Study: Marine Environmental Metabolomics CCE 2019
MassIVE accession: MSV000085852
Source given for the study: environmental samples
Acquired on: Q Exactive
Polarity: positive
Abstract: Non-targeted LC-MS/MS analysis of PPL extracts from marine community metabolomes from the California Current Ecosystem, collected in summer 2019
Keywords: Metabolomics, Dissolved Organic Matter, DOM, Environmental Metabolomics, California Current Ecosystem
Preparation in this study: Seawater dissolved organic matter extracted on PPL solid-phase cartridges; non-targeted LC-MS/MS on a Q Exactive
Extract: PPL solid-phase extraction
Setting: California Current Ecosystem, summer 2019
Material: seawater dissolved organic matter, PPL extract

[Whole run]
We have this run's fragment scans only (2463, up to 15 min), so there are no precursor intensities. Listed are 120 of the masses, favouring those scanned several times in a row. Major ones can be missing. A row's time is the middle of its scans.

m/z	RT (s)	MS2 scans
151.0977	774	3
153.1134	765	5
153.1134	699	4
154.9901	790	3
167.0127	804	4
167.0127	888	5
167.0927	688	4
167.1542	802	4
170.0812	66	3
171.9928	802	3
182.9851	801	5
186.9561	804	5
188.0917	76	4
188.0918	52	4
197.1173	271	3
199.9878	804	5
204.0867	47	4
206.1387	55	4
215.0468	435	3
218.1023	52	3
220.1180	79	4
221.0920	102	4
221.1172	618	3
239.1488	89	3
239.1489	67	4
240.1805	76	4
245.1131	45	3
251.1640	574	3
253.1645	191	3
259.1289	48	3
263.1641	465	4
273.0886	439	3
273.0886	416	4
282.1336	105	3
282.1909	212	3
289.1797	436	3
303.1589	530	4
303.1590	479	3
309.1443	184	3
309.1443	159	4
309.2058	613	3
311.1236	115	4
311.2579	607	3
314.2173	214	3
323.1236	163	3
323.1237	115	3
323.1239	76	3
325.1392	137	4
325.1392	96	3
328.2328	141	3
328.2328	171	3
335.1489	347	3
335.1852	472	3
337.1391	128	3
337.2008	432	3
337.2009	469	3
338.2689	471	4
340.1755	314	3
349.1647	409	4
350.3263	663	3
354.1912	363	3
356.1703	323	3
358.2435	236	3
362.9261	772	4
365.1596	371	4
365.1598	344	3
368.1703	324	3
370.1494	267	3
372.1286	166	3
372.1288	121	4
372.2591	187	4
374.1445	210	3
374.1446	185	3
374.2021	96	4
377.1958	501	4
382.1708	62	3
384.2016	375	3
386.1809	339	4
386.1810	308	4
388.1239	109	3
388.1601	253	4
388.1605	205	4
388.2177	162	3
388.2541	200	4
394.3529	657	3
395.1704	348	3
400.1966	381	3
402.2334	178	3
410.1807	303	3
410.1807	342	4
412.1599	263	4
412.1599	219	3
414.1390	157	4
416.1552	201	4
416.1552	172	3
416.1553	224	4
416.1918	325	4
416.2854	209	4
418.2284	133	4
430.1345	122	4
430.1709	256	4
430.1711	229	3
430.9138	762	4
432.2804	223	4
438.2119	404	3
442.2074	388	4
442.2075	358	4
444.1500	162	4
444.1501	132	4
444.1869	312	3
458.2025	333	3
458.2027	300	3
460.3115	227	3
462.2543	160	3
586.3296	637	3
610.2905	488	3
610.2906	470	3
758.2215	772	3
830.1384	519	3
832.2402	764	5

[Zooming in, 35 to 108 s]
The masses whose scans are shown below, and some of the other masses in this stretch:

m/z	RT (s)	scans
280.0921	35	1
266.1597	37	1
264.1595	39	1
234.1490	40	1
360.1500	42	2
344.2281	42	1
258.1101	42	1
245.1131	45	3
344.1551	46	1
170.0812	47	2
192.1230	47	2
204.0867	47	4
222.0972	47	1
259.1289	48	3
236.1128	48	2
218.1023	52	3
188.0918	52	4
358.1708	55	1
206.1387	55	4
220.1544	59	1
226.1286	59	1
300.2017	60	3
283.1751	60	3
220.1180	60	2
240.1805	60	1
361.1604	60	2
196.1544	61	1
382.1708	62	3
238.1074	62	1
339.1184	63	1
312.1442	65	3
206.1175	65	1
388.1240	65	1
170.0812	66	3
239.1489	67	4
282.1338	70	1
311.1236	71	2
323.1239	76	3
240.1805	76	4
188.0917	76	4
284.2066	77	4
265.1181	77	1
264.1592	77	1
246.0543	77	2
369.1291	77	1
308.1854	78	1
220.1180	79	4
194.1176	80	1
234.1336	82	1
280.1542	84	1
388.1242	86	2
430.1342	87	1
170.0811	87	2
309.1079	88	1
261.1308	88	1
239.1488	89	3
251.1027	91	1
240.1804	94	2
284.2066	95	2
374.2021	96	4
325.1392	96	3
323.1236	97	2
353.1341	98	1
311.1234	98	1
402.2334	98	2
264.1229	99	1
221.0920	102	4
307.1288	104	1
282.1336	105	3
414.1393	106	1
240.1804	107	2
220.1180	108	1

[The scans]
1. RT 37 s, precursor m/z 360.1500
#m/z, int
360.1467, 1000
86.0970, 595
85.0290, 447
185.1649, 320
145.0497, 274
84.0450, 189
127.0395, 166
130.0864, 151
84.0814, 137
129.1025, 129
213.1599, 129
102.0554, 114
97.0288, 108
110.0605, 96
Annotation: Assigned product ions: 145.0497 C6H9O4+, 86.0970 C5H12N+, 85.0290 C4H5O2+. Tentative composition C12H26NO11+. (p = 0.69)

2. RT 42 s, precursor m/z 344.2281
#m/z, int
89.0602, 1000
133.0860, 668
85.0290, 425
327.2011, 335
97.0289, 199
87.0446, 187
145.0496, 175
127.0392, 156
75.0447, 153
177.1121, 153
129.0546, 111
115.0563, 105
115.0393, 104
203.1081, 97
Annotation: Peaks explained: 133.0860 C6H13O3+, 89.0602 C4H9O2+. Likely heptaethylene glycol, OCCOCCOCCOCCOCCOCCOCCO (C14H30O8, [M+NH4]+). (p = 0.89).
Possible structures for C14H30O8 [M+NH4]+ (probability): heptaethylene glycol, OCCOCCOCCOCCOCCOCCOCCO, p=0.89; none of these, p=0.11

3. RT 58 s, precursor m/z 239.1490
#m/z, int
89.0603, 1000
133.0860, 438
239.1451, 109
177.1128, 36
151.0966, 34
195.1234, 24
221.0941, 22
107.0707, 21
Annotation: Fragments: 133.0860 C6H13O3+, 89.0603 C4H9O2+. Composition C10H23O6+; not identified further. (p = 1.00) Class: Organooxygen compounds. Possibly formed in the source.

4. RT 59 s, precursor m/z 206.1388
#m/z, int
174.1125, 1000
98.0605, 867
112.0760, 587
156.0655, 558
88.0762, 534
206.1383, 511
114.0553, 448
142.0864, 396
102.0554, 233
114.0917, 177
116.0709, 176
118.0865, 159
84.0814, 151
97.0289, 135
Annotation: Composition C9H20NO4+; not identified further. (p = 0.94)

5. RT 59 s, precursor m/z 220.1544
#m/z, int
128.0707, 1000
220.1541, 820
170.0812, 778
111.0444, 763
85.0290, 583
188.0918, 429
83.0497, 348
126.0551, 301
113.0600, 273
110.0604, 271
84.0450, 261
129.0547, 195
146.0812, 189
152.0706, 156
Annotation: Fragment formulas: 111.0444 C6H7O2+, 85.0290 C4H5O2+, 83.0497 C5H7O+. Likely formula C10H21NO4 ([M+H]+, ion C10H22NO4+).

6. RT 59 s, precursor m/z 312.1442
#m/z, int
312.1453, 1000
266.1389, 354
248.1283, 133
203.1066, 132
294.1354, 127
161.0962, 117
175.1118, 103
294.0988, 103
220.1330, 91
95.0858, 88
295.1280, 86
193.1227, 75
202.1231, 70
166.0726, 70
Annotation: Assigned product ions: 266.1389 C14H20NO4+, 248.1283 C14H18NO3+, 220.1330 C13H18NO2+, 203.1066 C13H15O2+, 175.1118 C12H15O+, 161.0962 C11H13O+. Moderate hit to 3-Pyrrolidineacetic acid, 2-carboxy-4-[(1Z,3E,5R)-5-carboxy-1-methyl-1,3-hexadien-1-yl]-, (2S,3S,4S)-, O=C(O)CC1C(C(C)=CC=CC(C)C(=O)O)CNC1C(=O)O; C15H21NO6 as [M+H]+. The formula is firmer than the structure. (Organic acids and derivatives / Carboxylic acids and derivatives)

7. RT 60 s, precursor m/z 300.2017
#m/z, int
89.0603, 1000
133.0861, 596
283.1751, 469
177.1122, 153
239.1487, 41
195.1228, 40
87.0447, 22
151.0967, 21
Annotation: Peaks explained: 283.1751 C12H27O7+, 239.1487 C10H23O6+, 195.1228 C8H19O5+, 133.0861 C6H13O3+, 89.0603 C4H9O2+. Hexaethylene glycol, OCCOCCOCCOCCOCCOCCO; C12H26O7, [M+NH4]+. No standard was run. (p = 0.95). Class: Organooxygen compounds.
Possible structures for C12H26O7 [M+NH4]+ (probability): Hexaethylene glycol, OCCOCCOCCOCCOCCOCCO, p=0.95; none of these, p=0.05

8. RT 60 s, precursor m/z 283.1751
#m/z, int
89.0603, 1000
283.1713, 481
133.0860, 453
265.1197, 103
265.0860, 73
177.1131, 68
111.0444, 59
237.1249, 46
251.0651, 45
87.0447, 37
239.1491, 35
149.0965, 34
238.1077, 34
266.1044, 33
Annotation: Assigned product ions: 177.1131 C8H17O4+, 133.0860 C6H13O3+, 89.0603 C4H9O2+. C12H26O7, [M+H]+: Hexaethylene glycol or an isomer (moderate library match). O(CCOCCO)CCOCCOCCOCCO. Class: Organic oxygen compounds > Organooxygen compounds.

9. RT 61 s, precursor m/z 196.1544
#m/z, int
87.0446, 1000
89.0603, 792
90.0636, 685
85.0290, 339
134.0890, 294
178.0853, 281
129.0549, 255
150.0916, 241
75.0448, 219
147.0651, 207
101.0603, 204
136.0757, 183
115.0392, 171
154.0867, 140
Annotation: Peaks explained: 89.0603 C4H9O2+, 87.0446 C4H7O2+. Tentative composition C8H22NO4+.

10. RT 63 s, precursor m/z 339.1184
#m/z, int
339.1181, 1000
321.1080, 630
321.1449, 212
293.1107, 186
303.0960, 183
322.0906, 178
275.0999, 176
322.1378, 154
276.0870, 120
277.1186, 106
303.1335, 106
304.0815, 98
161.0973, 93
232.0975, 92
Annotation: Neutral losses: H2O to 321.1080, H2O + NH3 to 304.0815. Likely formula C15H18N2O7 ([M+H]+, ion C15H19N2O7+). (p = 0.83)

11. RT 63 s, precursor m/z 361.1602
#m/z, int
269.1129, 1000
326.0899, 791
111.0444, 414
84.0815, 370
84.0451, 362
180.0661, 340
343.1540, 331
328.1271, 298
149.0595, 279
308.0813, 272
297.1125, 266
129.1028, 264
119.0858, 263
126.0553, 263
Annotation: Low-mass fragments fit 129.1028 C6H13N2O+, 119.0858 C9H11+, 111.0444 C6H7O2+, 84.0815 C5H10N+, 84.0451 C4H6NO+.

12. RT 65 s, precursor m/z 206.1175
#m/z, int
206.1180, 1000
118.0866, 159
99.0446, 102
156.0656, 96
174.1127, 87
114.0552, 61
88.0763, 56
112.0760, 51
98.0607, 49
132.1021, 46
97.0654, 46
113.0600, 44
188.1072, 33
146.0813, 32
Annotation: Neutral losses: H2O to 188.1072. Fragments: 118.0866 C5H12NO2+, 114.0552 C5H8NO2+, 99.0446 C5H7O2+, 88.0763 C4H10NO+. Tentative composition C12H16NO2+. (p = 0.81)

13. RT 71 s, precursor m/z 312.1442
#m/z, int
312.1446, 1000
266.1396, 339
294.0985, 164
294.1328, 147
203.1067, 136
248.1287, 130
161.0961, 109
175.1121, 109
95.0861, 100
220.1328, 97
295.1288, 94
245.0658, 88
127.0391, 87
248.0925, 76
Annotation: Neutral losses: CH2O2 to 266.1396, CH2O2 + H2O to 248.1287. [M+H]+ of C15H21NO6; a weak lead is Domoic acid, CC(=CC=CC(C)C(=O)O)C1CNC(C(=O)O)C1CC(=O)O or something close to it. (p = 0.60).
Possible structures for C15H21NO6 [M+H]+ (probability): Domoic acid, CC(=CC=CC(C)C(=O)O)C1CNC(C(=O)O)C1CC(=O)O, p=0.36; none of these, p=0.64

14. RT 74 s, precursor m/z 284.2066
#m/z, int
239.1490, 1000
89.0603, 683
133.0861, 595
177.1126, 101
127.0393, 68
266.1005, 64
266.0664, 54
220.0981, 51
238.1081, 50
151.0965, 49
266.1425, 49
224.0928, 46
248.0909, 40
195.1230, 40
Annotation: Neutral losses: C2H7N to 239.1490. Likely formula C12H26O6 ([M+NH4]+, ion C12H30NO6+). (p = 0.90). Class: Organooxygen compounds.
Possible structures for C12H26O6 [M+NH4]+ (probability): 3,6,9,12,15-Pentaoxaheptadecan-1-ol, CCOCCOCCOCCOCCOCCO, p=0.41; none of these, p=0.59

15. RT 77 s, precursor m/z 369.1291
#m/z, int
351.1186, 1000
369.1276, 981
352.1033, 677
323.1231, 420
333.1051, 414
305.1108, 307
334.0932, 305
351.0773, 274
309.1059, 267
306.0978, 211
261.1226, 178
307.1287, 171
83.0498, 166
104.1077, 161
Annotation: Neutral losses: NH3 to 352.1033, H2O to 351.1186, H2O + NH3 to 334.0932. Low-mass fragments fit 104.1077 C5H14NO+, 83.0498 C5H7O+.

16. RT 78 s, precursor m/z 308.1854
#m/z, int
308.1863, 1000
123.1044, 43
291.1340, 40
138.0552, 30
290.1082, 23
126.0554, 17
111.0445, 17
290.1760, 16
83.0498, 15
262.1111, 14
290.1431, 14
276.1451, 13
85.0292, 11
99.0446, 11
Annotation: Neutral losses: H2O to 290.1760. Tentative composition C17H26NO4+. (p = 0.57)

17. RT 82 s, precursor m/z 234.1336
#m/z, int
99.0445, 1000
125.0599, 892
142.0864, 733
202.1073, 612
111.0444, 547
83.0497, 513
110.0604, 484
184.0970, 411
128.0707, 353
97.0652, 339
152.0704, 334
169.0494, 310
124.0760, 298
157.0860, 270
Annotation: Neutral losses: CH4O to 202.1073. [M+H]+ of C10H19NO5; a weak lead is N-(4-hydroxy-2,5-dimethoxy-6-methyloxan-3-yl)acetamide, COC1OC(C)C(OC)C(O)C1NC(C)=O or something close to it. (p = 0.51) Class: Organooxygen compounds.

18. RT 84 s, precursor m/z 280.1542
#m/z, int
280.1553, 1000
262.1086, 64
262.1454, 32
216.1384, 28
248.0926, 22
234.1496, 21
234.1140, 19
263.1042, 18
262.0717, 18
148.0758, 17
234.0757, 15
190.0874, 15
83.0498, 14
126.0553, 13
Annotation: Neutral losses: H2O to 262.1454, CH2O2 to 234.1496, C2H6O to 234.1140, CH2O2 + H2O to 216.1384. Composition C15H22NO4+; not identified further. (p = 0.94)

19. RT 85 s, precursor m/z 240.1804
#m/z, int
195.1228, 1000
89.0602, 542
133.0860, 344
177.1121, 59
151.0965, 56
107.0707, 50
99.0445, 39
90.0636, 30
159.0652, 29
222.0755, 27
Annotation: Neutral losses: C2H7N to 195.1228. Likely 3,6,9,12-Tetraoxatetradecan-1-ol, CCOCCOCCOCCOCCO (C10H22O5, [M+NH4]+). (p = 0.73). Class: Organooxygen compounds.
Possible structures for C10H22O5 [M+NH4]+ (probability): 3,6,9,12-Tetraoxatetradecan-1-ol, CCOCCOCCOCCOCCO, p=0.73; none of these, p=0.27

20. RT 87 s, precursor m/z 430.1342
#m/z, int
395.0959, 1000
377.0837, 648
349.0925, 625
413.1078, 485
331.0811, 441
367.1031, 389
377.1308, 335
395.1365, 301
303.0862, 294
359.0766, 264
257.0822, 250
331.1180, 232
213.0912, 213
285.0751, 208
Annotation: Neutral losses: NH3 to 413.1078. Likely formula C18H20O11 ([M+NH4]+, ion C18H24NO11+). (p = 0.92)

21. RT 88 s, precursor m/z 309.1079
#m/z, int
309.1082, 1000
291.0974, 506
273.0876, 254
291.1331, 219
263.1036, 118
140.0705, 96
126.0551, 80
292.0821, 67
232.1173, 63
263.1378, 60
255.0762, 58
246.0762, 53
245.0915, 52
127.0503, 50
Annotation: Neutral losses: NH3 to 292.0821, H2O to 291.0974, 2 H2O to 273.0876, CH2O2 to 263.1036. Likely formula C14H16N2O6 ([M+H]+, ion C14H17N2O6+). (p = 0.80)

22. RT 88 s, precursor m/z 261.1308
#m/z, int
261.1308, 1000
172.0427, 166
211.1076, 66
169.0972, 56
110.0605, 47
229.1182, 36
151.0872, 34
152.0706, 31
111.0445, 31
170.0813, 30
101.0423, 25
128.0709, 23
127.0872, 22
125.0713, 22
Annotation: Low-mass fragments fit 169.0972 C8H13N2O2+, 152.0706 C8H10NO2+, 151.0872 C8H11N2O+, 128.0709 C6H10NO2+, 110.0605 C6H8NO+.

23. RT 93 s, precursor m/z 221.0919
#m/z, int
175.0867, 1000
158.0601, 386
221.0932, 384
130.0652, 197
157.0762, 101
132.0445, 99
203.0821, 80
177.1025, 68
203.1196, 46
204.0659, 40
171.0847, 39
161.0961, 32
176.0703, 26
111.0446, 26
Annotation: Neutral losses: CH2O2 to 175.0867, CH2O2 + H2O to 157.0762. [M+H]+ of C11H12N2O3; best candidate, uncertain: Oxindolylalanine, NC(CC1C(=O)Nc2ccccc21)C(=O)O. (p = 0.63).
Possible structures for C11H12N2O3 [M+H]+ (probability): Oxindolylalanine, NC(CC1C(=O)Nc2ccccc21)C(=O)O, p=0.63; O=C(O)C1CC2c3ccccc3NOC2N1, p=0.04; 2-(3-amino-2-oxo-3,4-dihydro-1H-quinolin-4-yl)acetic acid, NC1C(=O)Nc2ccccc2C1CC(=O)O, p=0.04; O=C(O)C1CC2(O)c3ccccc3NC2N1, p=0.03; none of these, p=0.26

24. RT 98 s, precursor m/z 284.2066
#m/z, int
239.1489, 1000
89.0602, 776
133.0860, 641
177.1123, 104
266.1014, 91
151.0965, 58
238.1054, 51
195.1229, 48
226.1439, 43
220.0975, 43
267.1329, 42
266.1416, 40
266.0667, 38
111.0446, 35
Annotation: Neutral losses: C2H7N to 239.1489. [M+NH4]+ of C12H26O6; best candidate, uncertain: 3,6,9,12,15-Pentaoxaheptadecan-1-ol, CCOCCOCCOCCOCCOCCO. (p = 0.52). Class: Organooxygen compounds.
Possible structures for C12H26O6 [M+NH4]+ (probability): 3,6,9,12,15-Pentaoxaheptadecan-1-ol, CCOCCOCCOCCOCCOCCO, p=0.52; none of these, p=0.48

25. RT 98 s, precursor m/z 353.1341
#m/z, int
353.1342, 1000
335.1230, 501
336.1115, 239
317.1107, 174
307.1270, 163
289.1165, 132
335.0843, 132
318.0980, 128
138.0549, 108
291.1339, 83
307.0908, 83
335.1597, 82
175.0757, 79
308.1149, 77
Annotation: Neutral losses: H2O + NH3 to 318.0980. Tentative composition C16H21N2O7+.

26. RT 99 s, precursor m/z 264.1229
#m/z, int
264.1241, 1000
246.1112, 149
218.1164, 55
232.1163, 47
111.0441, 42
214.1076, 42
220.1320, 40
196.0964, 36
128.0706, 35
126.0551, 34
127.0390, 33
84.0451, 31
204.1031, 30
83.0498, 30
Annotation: Neutral losses: C2H4O2 to 204.1031. Peaks explained: 214.1076 C10H16NO4+, 196.0964 C10H14NO3+, 128.0706 C6H10NO2+, 111.0441 C6H7O2+. Composition C14H18NO4+; not identified further. (p = 1.00)

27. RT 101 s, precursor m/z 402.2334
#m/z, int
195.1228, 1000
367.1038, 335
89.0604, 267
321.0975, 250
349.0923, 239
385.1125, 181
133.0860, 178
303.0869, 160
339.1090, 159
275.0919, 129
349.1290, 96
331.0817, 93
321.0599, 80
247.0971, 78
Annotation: Tentative composition C16H36NO10+. The call may need more than this one scan. Much of the strong signal is not assigned to this ion.

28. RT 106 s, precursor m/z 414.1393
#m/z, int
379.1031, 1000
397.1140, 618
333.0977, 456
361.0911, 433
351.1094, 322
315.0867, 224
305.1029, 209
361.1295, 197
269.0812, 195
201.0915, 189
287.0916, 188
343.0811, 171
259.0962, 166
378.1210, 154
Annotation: Neutral losses: NH3 to 397.1140, H2O + NH3 to 379.1031. Fragment formulas: 397.1140 C18H21O10+, 379.1031 C18H19O9+, 351.1094 C17H19O8+, 333.0977 C17H17O7+, 315.0867 C17H15O6+, 305.1029 C16H17O6+. Likely formula C18H20O10 ([M+NH4]+, ion C18H24NO10+). (p = 0.85)

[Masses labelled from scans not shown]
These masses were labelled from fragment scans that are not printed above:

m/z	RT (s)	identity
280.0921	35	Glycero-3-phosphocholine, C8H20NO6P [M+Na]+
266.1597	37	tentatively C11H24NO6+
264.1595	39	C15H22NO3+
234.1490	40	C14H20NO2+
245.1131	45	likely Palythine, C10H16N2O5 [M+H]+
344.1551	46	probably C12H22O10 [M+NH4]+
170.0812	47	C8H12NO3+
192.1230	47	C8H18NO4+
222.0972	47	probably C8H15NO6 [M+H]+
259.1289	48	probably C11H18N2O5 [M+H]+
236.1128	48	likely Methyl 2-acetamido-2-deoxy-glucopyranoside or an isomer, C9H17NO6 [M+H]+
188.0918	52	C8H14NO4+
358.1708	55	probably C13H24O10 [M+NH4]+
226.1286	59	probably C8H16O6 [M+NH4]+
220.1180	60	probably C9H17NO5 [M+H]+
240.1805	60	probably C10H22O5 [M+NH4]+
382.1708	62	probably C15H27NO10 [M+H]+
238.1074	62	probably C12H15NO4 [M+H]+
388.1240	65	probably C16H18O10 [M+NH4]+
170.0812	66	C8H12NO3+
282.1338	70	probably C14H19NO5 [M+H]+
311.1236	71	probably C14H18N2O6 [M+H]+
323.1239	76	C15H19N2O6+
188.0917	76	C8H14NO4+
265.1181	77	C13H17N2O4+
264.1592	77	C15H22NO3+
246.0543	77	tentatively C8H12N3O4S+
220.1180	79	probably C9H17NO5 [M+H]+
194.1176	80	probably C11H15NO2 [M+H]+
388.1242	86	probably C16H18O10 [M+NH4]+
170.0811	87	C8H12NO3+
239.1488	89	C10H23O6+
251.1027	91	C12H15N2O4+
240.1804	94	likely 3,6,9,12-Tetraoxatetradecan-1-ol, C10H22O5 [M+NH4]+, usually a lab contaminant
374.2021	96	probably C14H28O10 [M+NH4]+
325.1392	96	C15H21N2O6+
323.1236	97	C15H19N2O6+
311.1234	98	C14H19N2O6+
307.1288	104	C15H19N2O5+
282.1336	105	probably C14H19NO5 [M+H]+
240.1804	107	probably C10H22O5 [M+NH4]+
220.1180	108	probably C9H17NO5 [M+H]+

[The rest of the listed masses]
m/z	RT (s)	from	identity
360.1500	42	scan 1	tentatively C12H26NO11+
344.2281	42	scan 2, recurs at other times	likely heptaethylene glycol, C14H30O8 [M+NH4]+, usually a lab contaminant (perhaps background, or a peak's tail)
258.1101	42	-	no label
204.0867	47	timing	probably [M+H-H2O]+ of the molecule that gives 222.0972 (C8H15NO6)
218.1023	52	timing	probably [M+H-H2O]+ of the molecule that gives 236.1128 (likely Methyl 2-acetamido-2-deoxy-glucopyranoside or an isomer)
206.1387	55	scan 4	C9H20NO4+
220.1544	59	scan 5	probably C10H21NO4 [M+H]+
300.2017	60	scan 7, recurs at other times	Hexaethylene glycol, C12H26O7 [M+NH4]+, usually a lab contaminant (perhaps background, or a peak's tail)
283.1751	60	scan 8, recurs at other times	tentatively Hexaethylene glycol or an isomer, C12H26O7 [M+H]+, usually a lab contaminant (perhaps background, or a peak's tail)
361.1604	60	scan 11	no label
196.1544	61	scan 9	tentatively C8H22NO4+
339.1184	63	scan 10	probably C15H18N2O7 [M+H]+
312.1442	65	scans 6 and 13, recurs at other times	tentatively 3-Pyrrolidineacetic acid, 2-carboxy-4-[(1Z,3E,5R)-5-carboxy-1-methyl-1,3-hexadien-1-yl]-, (2S,3S,4S)- or an isomer, C15H21NO6 [M+H]+ (perhaps background, or a peak's tail)
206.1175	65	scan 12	tentatively C12H16NO2+
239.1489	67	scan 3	C10H23O6+
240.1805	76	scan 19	likely 3,6,9,12-Tetraoxatetradecan-1-ol, C10H22O5 [M+NH4]+, usually a lab contaminant
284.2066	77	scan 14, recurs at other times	probably C12H26O6 [M+NH4]+ (perhaps background, or a peak's tail)
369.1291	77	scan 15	no label
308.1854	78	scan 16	tentatively C17H26NO4+
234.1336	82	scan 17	tentatively N-(4-hydroxy-2,5-dimethoxy-6-methyloxan-3-yl)acetamide or an isomer, C10H19NO5 [M+H]+
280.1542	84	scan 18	C15H22NO4+
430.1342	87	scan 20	probably C18H20O11 [M+NH4]+
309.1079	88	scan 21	probably C14H16N2O6 [M+H]+
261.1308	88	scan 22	no label
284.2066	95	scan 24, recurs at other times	tentatively 3,6,9,12,15-Pentaoxaheptadecan-1-ol, C12H26O6 [M+NH4]+, usually a lab contaminant (perhaps background, or a peak's tail)
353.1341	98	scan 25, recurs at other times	tentatively C16H21N2O7+ (perhaps background, or a peak's tail)
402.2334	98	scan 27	tentatively C16H36NO10+ (the spectrum may be mixed)
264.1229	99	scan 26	C14H18NO4+
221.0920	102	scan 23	tentatively Oxindolylalanine, C11H12N2O3 [M+H]+
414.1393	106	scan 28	probably C18H20O10 [M+NH4]+

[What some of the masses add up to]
- At 47 s, 2 masses probably come from one molecule, C8H15NO6: 222.0972 [M+H]+ and 204.0867 [M+H-H2O]+.
- At 48 s, 2 masses probably come from one molecule, likely Methyl 2-acetamido-2-deoxy-glucopyranoside or an isomer (C9H17NO6): 236.1128 [M+H]+ and 218.1023 [M+H-H2O]+.